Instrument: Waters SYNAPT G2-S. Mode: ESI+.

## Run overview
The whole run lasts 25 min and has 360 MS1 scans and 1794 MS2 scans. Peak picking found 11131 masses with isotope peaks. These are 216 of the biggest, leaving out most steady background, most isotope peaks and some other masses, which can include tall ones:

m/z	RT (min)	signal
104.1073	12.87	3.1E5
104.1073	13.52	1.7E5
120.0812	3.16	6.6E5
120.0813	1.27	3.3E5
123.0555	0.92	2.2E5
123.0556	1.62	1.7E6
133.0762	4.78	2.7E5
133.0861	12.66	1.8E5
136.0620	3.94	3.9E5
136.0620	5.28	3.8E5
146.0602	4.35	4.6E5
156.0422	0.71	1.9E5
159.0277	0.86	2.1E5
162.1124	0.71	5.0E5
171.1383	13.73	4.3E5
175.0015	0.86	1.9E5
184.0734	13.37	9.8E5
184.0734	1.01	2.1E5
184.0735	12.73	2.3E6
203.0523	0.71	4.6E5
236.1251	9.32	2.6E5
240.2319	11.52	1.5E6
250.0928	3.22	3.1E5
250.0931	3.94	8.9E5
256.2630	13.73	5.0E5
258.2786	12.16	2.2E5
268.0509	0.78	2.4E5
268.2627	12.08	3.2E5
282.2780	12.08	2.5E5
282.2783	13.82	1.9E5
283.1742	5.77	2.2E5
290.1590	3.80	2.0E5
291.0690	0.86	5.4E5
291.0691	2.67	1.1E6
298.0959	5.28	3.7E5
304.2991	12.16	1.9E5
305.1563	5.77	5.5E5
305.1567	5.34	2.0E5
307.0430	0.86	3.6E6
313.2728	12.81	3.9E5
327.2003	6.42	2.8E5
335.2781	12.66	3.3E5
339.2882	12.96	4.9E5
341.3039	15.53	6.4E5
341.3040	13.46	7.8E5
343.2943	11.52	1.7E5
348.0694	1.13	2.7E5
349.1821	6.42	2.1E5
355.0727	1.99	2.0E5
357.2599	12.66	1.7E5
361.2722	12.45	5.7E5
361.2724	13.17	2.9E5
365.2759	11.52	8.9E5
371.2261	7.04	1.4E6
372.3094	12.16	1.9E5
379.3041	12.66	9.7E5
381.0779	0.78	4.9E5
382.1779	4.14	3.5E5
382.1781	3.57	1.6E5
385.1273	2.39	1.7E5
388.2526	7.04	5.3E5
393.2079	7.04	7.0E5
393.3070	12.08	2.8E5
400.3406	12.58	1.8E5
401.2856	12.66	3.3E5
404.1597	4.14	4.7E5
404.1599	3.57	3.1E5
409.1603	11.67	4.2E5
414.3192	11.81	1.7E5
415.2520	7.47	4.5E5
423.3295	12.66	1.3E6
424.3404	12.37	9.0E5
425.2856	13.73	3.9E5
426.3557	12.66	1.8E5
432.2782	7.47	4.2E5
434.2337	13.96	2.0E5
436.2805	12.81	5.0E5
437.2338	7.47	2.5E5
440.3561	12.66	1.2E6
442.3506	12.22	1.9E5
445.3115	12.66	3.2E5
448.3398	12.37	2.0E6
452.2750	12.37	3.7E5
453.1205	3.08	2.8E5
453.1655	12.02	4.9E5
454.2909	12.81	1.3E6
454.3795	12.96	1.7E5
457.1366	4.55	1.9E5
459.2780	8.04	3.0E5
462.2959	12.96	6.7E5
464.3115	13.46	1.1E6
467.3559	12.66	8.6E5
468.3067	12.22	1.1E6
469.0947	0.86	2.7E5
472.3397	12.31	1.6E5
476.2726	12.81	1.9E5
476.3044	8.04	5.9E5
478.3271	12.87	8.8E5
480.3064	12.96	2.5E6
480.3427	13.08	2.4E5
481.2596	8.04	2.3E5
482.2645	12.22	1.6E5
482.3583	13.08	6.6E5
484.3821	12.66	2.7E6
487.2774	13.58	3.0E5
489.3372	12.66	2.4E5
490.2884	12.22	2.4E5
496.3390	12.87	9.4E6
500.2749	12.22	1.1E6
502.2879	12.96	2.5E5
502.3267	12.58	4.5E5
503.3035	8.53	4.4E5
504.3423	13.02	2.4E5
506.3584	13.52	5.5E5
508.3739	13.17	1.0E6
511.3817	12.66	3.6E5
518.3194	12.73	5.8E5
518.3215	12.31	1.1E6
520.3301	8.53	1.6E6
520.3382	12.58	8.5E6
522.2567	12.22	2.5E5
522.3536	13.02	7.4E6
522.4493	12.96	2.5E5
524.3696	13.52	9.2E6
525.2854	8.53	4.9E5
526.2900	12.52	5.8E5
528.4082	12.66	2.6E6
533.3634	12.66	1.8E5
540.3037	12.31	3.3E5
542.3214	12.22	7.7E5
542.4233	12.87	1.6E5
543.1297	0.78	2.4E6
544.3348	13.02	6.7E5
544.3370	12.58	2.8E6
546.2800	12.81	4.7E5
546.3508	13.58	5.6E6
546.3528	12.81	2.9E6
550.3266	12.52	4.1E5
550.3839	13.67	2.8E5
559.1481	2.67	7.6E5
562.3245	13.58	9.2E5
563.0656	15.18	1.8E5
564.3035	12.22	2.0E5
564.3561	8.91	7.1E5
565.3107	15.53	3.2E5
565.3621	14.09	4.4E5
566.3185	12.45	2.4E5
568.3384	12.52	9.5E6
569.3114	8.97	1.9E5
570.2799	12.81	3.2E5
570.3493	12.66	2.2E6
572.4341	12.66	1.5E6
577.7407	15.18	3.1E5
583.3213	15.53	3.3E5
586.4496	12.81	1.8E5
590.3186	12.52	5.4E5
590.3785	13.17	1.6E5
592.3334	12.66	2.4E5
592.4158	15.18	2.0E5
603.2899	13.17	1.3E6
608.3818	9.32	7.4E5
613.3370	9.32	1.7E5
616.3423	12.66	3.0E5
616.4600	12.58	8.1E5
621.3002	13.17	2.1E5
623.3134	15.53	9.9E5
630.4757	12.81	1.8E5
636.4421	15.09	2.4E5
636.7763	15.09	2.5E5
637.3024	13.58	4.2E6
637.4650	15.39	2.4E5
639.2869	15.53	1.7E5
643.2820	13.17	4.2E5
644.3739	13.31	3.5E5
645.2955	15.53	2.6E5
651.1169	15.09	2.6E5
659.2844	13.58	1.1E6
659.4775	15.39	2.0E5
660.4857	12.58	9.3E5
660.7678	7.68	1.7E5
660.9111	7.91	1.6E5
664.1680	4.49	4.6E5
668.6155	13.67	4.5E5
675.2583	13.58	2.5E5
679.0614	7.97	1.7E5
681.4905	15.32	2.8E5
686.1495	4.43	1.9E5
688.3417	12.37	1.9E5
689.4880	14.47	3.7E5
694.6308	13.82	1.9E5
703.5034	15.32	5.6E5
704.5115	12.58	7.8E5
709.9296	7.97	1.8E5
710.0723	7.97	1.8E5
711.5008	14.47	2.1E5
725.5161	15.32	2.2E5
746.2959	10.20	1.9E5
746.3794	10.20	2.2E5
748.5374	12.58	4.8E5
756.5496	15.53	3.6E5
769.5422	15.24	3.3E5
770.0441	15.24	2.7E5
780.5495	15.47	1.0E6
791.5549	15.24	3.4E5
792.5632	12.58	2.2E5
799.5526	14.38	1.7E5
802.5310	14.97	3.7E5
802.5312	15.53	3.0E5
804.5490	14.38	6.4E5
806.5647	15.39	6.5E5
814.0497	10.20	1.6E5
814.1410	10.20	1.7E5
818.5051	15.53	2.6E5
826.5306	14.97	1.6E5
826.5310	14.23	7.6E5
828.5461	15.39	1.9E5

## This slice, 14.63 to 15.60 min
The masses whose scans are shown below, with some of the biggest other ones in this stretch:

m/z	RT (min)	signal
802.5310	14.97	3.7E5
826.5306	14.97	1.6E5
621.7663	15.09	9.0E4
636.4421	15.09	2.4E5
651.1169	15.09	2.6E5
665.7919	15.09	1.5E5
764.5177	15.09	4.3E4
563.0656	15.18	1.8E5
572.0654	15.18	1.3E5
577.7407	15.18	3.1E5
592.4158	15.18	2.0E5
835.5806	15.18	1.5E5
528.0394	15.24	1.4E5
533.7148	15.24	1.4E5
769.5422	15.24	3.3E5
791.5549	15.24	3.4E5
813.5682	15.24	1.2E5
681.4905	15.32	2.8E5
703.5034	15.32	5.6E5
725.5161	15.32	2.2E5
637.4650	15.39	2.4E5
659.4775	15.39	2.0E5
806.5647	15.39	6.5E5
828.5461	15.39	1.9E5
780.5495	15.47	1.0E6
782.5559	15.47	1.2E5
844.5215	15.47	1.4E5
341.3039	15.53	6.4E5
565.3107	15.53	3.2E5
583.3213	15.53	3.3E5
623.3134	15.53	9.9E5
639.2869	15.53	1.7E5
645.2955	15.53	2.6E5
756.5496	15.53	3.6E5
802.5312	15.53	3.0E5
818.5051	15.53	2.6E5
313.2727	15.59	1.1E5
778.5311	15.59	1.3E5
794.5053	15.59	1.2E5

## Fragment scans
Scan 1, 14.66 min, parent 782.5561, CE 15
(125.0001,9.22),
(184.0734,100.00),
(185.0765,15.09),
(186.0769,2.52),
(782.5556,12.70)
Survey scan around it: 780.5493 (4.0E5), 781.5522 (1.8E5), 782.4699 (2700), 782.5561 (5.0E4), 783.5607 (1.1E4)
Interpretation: Probably PC 36:5, C44H78NO8P, as [M+H]+. The selected precursor is its M+2 isotope peak. Confidence 0.85.

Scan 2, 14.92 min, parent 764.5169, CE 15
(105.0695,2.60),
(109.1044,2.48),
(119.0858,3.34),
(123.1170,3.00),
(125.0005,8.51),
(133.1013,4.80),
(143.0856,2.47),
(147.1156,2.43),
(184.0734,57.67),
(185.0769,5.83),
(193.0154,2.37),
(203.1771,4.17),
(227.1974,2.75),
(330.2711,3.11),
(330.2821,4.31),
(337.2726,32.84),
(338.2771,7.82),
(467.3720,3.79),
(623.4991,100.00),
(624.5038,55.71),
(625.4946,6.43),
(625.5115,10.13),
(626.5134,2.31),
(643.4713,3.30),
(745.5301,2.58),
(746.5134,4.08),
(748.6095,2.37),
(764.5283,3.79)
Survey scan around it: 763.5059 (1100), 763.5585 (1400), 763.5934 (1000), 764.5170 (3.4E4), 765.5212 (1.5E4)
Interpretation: Composition C43H75NO8P+; not identified further. Confidence 1.00. Likely class: Glycerophospholipids.
Peak assignments:
125.0005 = C2H6O4P+
133.1013 = C10H13+
184.0734 = C5H15NO4P+
337.2726 = C21H37O3+
625.4946 = C37H70O5P+ (C6H5NO3 lost)
746.5134 = C43H73NO7P+ (H2O lost)
764.5283 = C43H75NO8P+ (precursor)

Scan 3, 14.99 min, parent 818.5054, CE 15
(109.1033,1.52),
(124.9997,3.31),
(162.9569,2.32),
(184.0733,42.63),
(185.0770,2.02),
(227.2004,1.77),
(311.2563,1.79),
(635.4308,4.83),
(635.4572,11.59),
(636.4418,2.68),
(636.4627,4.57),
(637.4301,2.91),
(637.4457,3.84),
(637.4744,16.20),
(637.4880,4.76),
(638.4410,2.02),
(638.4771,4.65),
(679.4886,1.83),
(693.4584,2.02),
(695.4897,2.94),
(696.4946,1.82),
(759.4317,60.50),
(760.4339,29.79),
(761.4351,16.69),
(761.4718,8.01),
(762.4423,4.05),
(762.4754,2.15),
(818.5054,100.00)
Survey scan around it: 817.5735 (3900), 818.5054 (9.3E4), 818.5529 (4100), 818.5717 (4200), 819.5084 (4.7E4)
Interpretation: Tentative composition C44H78KNO8P+. Confidence 0.90. Likely class: Glycerophospholipids. Another ion of the same compound would help confirm this.
Peak assignments:
761.4718 = C41H73KNO7P+•
818.5054 = C44H78KNO8P+ (precursor)

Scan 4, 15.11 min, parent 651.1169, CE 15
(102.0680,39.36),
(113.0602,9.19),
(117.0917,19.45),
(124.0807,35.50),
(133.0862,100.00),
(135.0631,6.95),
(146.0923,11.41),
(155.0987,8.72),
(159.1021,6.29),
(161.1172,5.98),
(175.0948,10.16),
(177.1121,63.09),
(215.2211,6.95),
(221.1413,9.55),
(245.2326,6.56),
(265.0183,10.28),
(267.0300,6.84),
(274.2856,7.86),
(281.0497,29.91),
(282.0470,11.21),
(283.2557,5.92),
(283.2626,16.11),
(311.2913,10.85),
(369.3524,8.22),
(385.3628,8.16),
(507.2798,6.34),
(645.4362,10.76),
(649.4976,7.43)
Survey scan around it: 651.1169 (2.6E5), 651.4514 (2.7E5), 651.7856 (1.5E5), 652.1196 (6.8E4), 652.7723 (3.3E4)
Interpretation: By mass alone: 159.1021 C8H15O3+, 146.0923 C5H12N3O2+, 133.0862 C6H13O3+, 117.0917 C6H13O2+, 113.0602 C6H9O2+. Often a marker: 133.0862 (polyethylene glycol unit); isomers are possible. No formula scored well. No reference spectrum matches. The spectrum may be mixed.

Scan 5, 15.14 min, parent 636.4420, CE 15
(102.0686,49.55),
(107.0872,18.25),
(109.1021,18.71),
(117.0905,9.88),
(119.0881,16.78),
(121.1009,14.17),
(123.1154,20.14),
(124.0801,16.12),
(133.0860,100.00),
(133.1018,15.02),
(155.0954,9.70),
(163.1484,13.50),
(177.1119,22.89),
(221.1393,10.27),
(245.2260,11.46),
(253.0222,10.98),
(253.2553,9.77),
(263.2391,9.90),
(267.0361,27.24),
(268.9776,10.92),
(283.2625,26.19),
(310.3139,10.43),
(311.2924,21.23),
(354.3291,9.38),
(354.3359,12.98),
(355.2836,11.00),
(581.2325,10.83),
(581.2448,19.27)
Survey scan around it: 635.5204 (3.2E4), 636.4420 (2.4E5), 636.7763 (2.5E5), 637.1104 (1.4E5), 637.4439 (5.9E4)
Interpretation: By mass alone: 163.1484 C12H19+, 133.1018 C10H13+, 121.1009 C9H13+, 109.1021 C8H13+. No formula scored well. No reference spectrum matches. The spectrum may be mixed.

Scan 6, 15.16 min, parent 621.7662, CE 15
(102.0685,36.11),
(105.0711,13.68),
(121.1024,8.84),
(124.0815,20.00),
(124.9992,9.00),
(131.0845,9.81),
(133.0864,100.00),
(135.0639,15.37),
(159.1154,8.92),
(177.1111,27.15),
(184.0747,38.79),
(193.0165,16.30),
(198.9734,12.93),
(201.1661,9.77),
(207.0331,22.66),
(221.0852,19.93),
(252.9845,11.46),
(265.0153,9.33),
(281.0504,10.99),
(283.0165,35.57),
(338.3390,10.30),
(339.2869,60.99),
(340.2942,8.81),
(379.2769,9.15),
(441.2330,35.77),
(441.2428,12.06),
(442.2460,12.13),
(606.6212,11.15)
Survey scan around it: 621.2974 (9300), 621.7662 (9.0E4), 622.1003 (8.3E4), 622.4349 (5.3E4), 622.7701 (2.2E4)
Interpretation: By mass alone: 133.0864 C6H13O3+. Often a marker: 133.0864 (polyethylene glycol unit); isomers are possible. No formula scored well. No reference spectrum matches. The spectrum may be mixed.

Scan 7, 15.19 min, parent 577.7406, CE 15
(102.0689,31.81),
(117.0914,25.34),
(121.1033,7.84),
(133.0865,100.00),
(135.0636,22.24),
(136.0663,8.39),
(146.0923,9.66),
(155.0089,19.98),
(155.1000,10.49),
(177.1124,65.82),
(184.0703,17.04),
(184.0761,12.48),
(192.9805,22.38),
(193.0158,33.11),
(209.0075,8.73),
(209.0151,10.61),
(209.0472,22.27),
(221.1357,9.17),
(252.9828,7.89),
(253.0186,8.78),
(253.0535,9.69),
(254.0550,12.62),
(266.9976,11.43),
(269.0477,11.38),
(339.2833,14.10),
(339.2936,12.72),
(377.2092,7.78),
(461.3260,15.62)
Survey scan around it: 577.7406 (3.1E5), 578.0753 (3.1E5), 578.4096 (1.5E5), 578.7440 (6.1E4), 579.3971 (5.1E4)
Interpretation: By mass alone: 146.0923 C5H12N3O2+, 133.0865 C6H13O3+, 117.0914 C6H13O2+. Often a marker: 133.0865 (polyethylene glycol unit); isomers are possible. No formula scored well. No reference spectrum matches. The spectrum may be mixed.

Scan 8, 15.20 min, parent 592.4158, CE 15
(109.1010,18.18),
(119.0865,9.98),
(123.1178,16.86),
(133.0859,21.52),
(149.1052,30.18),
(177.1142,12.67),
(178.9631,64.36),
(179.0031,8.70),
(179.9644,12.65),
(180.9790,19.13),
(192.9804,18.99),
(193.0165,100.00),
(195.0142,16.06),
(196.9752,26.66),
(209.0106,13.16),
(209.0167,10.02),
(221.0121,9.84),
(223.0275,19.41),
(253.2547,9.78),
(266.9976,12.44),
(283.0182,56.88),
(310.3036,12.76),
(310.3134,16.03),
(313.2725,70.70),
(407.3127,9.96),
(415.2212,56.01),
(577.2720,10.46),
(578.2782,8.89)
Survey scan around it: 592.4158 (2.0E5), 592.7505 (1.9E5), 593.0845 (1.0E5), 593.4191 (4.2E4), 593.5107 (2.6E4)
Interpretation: By mass alone: 123.1178 C9H15+, 119.0865 C9H11+, 109.1010 C8H13+. No formula scored well. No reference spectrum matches. The spectrum may be mixed.

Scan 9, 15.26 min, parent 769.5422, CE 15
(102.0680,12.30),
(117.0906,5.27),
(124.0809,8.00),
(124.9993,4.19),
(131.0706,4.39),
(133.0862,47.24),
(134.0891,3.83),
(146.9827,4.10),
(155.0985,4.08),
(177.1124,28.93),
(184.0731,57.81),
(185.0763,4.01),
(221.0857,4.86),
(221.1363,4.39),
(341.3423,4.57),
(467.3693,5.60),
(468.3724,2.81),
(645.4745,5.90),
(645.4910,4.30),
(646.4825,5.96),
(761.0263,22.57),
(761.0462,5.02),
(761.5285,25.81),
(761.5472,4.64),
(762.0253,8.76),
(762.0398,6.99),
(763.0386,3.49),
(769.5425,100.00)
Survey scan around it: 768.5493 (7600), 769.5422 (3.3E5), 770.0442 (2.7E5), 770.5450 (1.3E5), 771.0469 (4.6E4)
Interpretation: By mass alone: 133.0862 C6H13O3+, 131.0706 C6H11O3+. Often a marker: 133.0862 (polyethylene glycol unit); isomers are possible. No formula scored well. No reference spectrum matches.

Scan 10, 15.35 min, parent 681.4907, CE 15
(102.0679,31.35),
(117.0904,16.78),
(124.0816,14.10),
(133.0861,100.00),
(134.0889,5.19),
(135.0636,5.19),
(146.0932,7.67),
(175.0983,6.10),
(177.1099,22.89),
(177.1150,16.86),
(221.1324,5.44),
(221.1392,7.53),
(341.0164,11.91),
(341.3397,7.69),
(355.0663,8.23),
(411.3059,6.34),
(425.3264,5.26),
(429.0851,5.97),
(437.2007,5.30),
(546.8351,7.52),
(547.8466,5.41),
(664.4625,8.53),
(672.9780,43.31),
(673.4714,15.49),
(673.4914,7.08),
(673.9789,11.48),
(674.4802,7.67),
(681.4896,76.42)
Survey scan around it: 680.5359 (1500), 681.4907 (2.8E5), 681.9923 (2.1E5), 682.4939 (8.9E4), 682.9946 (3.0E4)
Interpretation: Likely siloxane background ion. A better scan would help confirm this. Confidence 0.93.

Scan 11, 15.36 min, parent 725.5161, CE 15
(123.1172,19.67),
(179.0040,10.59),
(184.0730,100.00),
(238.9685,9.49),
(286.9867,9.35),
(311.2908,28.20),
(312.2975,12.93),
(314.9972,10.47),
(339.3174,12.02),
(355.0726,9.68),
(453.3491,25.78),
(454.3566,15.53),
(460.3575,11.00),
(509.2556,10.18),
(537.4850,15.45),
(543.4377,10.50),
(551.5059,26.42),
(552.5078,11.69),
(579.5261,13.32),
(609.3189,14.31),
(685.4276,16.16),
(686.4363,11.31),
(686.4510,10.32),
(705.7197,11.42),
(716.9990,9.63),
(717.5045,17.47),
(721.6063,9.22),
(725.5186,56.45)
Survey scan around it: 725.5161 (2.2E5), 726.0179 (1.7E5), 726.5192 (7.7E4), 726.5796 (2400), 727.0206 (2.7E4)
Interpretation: By mass alone: 123.1172 C9H15+. No formula scored well. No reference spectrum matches.

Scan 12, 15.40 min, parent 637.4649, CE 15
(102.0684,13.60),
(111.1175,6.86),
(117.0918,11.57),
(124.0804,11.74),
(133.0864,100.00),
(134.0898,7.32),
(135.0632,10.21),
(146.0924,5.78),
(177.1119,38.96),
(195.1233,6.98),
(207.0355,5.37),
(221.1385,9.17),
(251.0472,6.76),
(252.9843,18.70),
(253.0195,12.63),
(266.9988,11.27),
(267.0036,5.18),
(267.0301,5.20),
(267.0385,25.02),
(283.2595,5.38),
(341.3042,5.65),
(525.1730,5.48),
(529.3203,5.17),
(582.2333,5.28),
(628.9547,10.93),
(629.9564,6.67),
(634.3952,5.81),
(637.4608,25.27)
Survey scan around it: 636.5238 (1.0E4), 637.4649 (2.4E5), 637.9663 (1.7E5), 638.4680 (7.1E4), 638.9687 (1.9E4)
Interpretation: By mass alone: 146.0924 C5H12N3O2+, 133.0864 C6H13O3+, 117.0918 C6H13O2+, 111.1175 C8H15+. Often a marker: 133.0864 (polyethylene glycol unit); isomers are possible. No formula scored well. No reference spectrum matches.

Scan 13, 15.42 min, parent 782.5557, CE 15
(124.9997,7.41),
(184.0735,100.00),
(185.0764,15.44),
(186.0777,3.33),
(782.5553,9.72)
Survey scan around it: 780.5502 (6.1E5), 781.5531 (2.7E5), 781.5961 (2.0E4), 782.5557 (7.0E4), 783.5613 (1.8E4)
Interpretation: Probably PC 36:5, C44H78NO8P, as [M+H]+. The selected precursor is its M+2 isotope peak. Confidence 0.84.

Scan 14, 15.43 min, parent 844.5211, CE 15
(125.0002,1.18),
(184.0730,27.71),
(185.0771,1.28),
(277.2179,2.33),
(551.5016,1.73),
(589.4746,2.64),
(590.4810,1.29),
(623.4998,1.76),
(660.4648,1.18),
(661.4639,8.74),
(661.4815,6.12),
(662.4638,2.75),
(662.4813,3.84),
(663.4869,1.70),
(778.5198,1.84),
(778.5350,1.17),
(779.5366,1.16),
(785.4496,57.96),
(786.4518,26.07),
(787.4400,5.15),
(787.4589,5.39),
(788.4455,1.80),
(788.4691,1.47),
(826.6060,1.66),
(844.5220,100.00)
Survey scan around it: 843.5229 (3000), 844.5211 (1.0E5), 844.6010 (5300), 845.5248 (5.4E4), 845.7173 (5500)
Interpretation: Probably PC 38:6, C46H80NO8P, as [M+K]+. Another ion of the same compound would help confirm this. Confidence 0.84.
Peak assignments:
277.2179 = C18H29O2+
661.4639 = C44H64KNO+•
785.4496 = C43H71KO8P+ (C3H9N lost)
844.5220 = C46H80KNO8P+ (precursor)

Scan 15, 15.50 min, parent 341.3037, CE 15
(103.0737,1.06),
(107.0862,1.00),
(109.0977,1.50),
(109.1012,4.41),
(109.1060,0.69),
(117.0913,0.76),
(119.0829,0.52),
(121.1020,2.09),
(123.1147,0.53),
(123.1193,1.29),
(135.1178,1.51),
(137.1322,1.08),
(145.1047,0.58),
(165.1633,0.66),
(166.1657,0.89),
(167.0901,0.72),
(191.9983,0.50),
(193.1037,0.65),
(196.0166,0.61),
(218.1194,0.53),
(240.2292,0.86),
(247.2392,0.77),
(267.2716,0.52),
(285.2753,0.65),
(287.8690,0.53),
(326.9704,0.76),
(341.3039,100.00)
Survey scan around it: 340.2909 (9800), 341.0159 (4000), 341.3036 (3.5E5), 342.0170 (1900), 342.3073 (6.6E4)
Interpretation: Tentative composition C21H41O3+. May be an in-source fragment.

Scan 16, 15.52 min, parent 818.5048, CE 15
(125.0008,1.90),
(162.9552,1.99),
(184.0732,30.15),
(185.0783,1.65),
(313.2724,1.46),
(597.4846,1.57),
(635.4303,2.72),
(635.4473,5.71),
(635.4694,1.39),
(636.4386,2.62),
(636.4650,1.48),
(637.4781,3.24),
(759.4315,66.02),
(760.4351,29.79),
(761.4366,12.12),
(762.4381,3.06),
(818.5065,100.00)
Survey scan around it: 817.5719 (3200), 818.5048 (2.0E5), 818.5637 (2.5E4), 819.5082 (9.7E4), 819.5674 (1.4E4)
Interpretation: Composition C44H78KNO8P+; not identified further. Another ion of the same compound would help confirm this.

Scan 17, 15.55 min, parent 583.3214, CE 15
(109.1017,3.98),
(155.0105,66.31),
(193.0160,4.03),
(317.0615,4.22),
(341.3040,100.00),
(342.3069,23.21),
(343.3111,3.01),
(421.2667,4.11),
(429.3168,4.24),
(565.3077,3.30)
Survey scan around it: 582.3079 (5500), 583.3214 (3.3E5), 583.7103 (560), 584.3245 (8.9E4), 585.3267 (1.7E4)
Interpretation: [M+H-H2O]+ of LPI 18:0, C27H53O12P. Confidence 0.90.
Peak assignments:
155.0105 = C3H8O5P+
341.3040 = C21H41O3+

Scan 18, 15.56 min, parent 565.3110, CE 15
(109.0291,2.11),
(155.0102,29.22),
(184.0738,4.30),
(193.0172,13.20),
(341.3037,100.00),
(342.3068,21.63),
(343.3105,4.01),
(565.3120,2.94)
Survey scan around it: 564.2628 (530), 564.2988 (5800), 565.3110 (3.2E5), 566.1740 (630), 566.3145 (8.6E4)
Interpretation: Appears at about the same time as scan 17, and together they fit one molecule, C27H53O12P, as [M+H-H2O]+ there and [M+H-2H2O]+ here. A weak lead: LPI 18:0, C27H53O12P, [M+H-2H2O]+. Confidence 0.57.
Peak assignments:
155.0102 = C3H8O5P+
341.3037 = C21H41O3+
565.3120 = C27H50O10P+ (precursor)

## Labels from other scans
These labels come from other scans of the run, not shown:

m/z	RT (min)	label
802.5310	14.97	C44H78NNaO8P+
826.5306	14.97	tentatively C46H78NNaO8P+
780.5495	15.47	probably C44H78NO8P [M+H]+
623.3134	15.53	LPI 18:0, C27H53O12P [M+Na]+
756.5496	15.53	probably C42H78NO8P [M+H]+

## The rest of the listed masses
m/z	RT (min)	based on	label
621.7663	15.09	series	likely an ethoxylated polymer, in a series 44.026 Da apart in neutral mass
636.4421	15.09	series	likely an ethoxylated polymer, in a series 44.026 Da apart in neutral mass
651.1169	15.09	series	likely an ethoxylated polymer, in a series 44.026 Da apart in neutral mass
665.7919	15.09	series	likely an ethoxylated polymer, in a series 44.026 Da apart in neutral mass
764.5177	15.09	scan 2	C43H75NO8P+
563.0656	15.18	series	likely an ethoxylated polymer, in a series 44.026 Da apart in neutral mass
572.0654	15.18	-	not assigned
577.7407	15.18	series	likely an ethoxylated polymer, in a series 44.026 Da apart in neutral mass
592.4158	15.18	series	likely an ethoxylated polymer, in a series 44.026 Da apart in neutral mass
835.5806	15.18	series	likely an ethoxylated polymer, in a series 44.026 Da apart in neutral mass
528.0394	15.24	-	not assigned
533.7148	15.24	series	likely an ethoxylated polymer, in a series 44.026 Da apart in neutral mass
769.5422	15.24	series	likely an ethoxylated polymer, in a series 44.026 Da apart in neutral mass
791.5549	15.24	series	likely an ethoxylated polymer, in a series 44.026 Da apart in neutral mass
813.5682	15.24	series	likely an ethoxylated polymer, in a series 44.026 Da apart in neutral mass
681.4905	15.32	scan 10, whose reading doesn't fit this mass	likely an ethoxylated polymer, in a series 44.026 Da apart in neutral mass
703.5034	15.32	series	likely an ethoxylated polymer, in a series 44.026 Da apart in neutral mass
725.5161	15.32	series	likely an ethoxylated polymer, in a series 44.026 Da apart in neutral mass
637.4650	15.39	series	likely an ethoxylated polymer, in a series 44.026 Da apart in neutral mass
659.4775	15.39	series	likely an ethoxylated polymer, in a series 44.026 Da apart in neutral mass
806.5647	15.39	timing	probably [M+H]+ of the molecule that gives 844.5215 (likely PC 38:6)
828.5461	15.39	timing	probably [M+Na]+ of the molecule that gives 844.5215 (likely PC 38:6)
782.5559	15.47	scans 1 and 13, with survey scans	probably an isotope peak of 780.5495
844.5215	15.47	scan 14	likely PC 38:6, C46H80NO8P [M+K]+
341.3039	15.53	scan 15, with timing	C21H41O3+, probably an in-source fragment of the molecule that gives 583.3213 (LPI 18:0)
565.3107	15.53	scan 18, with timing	probably [M+H-2H2O]+ of the molecule that gives 583.3213 (LPI 18:0)
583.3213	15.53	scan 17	LPI 18:0, C27H53O12P [M+H-H2O]+
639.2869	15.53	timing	probably [M+K]+ of the molecule that gives 623.3134 (LPI 18:0)
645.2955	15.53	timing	probably [M+2Na-H]+ of the molecule that gives 623.3134 (LPI 18:0)
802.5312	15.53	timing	probably [M+Na]+ of the molecule that gives 780.5495 (C44H78NO8P)
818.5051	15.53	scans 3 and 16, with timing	probably [M+K]+ of the molecule that gives 780.5495 (C44H78NO8P)
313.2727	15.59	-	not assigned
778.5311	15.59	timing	probably [M+Na]+ of the molecule that gives 756.5496 (C42H78NO8P)
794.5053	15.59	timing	probably [M+K]+ of the molecule that gives 756.5496 (C42H78NO8P)

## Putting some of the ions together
- At 15.47 min, 3 masses probably come from one molecule, likely PC 38:6 (C46H80NO8P): 844.5215 [M+K]+, 806.5647 [M+H]+ and 828.5461 [M+Na]+.
- At 15.47 min, 3 masses probably come from one molecule, C44H78NO8P: 780.5495 [M+H]+, 802.5312 [M+Na]+ and 818.5051 [M+K]+.
- At 15.53 min, 3 masses probably come from one molecule, LPI 18:0 (C27H53O12P): 623.3134 [M+Na]+, 639.2869 [M+K]+ and 645.2955 [M+2Na-H]+.
- At 15.53 min, 3 masses probably come from one molecule, LPI 18:0 (C27H53O12P): 583.3213 [M+H-H2O]+, 565.3107 [M+H-2H2O]+ and 341.3039 fragment.
- At 15.53 min, 3 masses probably come from one molecule, C42H78NO8P: 756.5496 [M+H]+, 778.5311 [M+Na]+ and 794.5053 [M+K]+.